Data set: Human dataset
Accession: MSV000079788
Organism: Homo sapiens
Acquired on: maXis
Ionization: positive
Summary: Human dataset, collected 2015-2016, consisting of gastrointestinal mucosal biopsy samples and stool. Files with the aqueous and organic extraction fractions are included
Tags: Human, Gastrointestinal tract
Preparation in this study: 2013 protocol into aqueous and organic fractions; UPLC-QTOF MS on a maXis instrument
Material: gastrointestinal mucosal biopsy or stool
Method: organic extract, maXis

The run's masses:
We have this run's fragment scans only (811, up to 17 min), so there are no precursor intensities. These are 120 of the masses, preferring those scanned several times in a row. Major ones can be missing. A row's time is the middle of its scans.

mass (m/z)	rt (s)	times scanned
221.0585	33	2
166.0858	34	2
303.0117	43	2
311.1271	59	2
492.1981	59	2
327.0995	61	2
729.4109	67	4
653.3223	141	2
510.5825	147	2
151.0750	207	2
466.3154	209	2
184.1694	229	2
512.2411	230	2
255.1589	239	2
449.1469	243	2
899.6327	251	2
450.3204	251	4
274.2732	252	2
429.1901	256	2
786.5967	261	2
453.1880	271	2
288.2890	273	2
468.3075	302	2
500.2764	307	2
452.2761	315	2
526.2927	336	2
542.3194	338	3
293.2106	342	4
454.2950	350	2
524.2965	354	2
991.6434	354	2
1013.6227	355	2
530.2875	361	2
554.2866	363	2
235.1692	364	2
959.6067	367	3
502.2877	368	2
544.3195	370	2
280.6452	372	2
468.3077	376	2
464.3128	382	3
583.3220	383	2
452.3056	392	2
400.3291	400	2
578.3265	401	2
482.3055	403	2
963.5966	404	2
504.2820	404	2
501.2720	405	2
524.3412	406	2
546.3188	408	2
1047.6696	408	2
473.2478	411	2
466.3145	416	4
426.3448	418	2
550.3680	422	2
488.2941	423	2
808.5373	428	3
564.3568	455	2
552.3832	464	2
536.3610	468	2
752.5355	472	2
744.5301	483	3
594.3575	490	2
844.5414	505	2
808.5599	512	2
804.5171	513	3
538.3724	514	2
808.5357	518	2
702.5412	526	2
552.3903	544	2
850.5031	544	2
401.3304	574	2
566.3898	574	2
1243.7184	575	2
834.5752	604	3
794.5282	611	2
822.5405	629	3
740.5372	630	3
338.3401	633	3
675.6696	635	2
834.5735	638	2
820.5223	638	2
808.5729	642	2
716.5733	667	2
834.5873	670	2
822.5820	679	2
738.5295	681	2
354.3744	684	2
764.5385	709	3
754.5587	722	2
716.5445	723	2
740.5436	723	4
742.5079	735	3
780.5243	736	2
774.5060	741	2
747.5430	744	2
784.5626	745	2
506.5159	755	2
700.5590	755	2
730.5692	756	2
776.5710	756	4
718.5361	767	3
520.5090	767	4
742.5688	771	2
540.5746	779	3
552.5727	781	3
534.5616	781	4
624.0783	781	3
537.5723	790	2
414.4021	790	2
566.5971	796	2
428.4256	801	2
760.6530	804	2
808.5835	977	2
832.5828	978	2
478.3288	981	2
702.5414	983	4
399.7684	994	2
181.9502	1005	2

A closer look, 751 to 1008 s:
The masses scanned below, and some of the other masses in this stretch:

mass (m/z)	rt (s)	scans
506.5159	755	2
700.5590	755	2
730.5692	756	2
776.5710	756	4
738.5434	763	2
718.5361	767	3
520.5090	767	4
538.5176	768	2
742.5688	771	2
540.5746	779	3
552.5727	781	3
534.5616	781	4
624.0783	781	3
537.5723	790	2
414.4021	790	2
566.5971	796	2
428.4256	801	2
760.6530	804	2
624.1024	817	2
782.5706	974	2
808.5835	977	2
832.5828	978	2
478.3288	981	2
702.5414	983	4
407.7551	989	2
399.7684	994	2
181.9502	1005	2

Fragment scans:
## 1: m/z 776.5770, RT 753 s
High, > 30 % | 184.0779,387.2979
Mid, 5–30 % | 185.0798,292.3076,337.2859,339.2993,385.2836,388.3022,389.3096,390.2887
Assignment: Tentative composition C42H83NO9P+. This scan alone may not settle the call.

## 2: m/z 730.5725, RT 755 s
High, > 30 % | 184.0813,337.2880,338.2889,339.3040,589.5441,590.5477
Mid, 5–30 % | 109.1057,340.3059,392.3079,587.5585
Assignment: Ion formula C41H81NO7P+; adduct and structure open. Estimated probability 0.92. Likely class: Glycerophospholipids. This scan alone may not settle the call.
Peaks:
337.2880 C25H37+
339.3040 C25H39+
590.5477 C38H72NO3+

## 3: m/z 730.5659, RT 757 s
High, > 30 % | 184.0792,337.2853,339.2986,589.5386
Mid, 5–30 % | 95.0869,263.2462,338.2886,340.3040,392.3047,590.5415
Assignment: Tentative composition C37H80NO12+. This spectrum alone may not be enough to confirm it. Much of the strong signal is not assigned to this ion.

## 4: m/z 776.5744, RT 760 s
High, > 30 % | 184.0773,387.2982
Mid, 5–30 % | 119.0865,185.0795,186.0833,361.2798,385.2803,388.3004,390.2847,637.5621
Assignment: Tentative composition C42H83NO9P+. This scan alone may not settle the call.

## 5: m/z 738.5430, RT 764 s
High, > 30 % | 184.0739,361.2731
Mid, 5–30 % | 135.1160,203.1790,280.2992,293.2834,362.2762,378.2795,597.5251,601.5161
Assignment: Ion formula C42H77NO7P+; adduct and structure open. Estimated probability 1.00. Likely class: Glycerophospholipids.
Peaks:
135.1160 C10H15+
203.1790 C15H23+
280.2992 C19H38N+
293.2834 C20H37O+
361.2731 C23H37O3+
378.2795 C26H36NO+
597.5251 C40H69O3+
601.5161 C39H69O4+

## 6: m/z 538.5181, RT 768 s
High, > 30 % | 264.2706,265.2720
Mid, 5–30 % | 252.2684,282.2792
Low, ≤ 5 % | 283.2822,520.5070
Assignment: Tentative composition C34H68NO3+. This spectrum alone may not be enough to confirm it.

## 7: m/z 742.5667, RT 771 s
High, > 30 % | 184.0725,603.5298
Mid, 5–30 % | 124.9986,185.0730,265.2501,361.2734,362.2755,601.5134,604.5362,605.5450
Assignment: Likely the lipid PC O-34:3 (C42H80NO7P, [M+H]+). This scan alone may not settle the call. Estimated probability 0.74.
Peaks:
124.9986 C2H6O4P+
361.2734 C23H37O3+
601.5134 C39H69O4+
603.5298 C39H71O4+
605.5450 C39H73O4+

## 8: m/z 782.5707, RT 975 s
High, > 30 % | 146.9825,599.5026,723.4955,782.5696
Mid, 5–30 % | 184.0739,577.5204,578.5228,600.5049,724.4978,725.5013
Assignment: Ion formula C42H82NNaO8P+; adduct and structure open. Estimated probability 1.00. Likely class: Glycerophospholipids.
Peaks:
723.4955 C39H73NaO8P+
782.5696 C42H82NNaO8P+ (precursor)

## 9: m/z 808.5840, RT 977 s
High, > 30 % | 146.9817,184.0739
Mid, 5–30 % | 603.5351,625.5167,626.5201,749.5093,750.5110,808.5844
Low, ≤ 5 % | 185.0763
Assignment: A weak lead: PC 38:5, C46H82NO8P, [M+H]+. This scan alone may not settle the call. Estimated probability 0.69.
Peaks:
603.5351 C39H71O4+
749.5093 C43H74O8P+
808.5844 C46H83NO8P+ (precursor)

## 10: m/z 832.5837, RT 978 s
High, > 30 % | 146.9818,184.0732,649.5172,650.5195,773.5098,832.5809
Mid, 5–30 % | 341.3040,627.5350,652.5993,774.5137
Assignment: Tentative composition C46H84NNaO8P+. Estimated probability 0.61.
Peaks:
146.9818 C2H5NaO4P+
341.3040 C21H41O3+
627.5350 C41H71O4+
650.5195 C37H74NNaO4P+
773.5098 C43H75NaO8P+
832.5809 C46H84NNaO8P+ (precursor)

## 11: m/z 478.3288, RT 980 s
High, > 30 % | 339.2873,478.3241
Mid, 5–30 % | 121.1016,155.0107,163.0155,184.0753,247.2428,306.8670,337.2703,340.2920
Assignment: Fragments with one fitting formula: 121.1016 C9H13+.

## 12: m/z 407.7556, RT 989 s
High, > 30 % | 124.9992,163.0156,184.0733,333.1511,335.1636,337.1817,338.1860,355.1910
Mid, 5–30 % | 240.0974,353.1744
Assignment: No confident match or formula.

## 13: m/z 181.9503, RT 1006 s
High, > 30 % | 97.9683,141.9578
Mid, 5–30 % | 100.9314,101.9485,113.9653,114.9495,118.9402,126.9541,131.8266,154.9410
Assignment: Reads as inorganic or metal-containing ion. This scan alone may not settle the call. Estimated probability 0.78.

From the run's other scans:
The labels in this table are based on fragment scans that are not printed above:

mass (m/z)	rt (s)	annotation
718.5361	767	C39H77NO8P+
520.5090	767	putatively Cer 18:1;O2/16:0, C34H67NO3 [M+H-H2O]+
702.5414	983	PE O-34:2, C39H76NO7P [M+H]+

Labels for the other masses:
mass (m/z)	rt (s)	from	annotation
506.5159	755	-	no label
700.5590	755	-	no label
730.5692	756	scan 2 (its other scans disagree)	probably C41H81NO7P+
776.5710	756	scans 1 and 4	tentatively C42H83NO9P+
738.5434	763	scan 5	C42H77NO7P+
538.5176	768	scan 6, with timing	probably [M+H]+ of the molecule that gives 520.5090 (putatively Cer 18:1;O2/16:0)
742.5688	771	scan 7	likely PC O-34:3, C42H80NO7P [M+H]+
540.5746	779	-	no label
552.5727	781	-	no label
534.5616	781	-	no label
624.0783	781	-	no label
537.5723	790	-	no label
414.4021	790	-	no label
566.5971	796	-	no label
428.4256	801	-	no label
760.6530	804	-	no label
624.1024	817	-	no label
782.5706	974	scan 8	C42H82NNaO8P+
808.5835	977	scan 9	tentatively PC 38:5, C46H82NO8P [M+H]+
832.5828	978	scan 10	tentatively C46H84NNaO8P+
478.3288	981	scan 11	no label
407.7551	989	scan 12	no label
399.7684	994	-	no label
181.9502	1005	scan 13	probably an inorganic or metal-containing ion

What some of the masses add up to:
- At 767 s, 2 masses probably come from one molecule, putatively Cer 18:1;O2/16:0 (C34H67NO3): 520.5090 [M+H-H2O]+ and 538.5176 [M+H]+.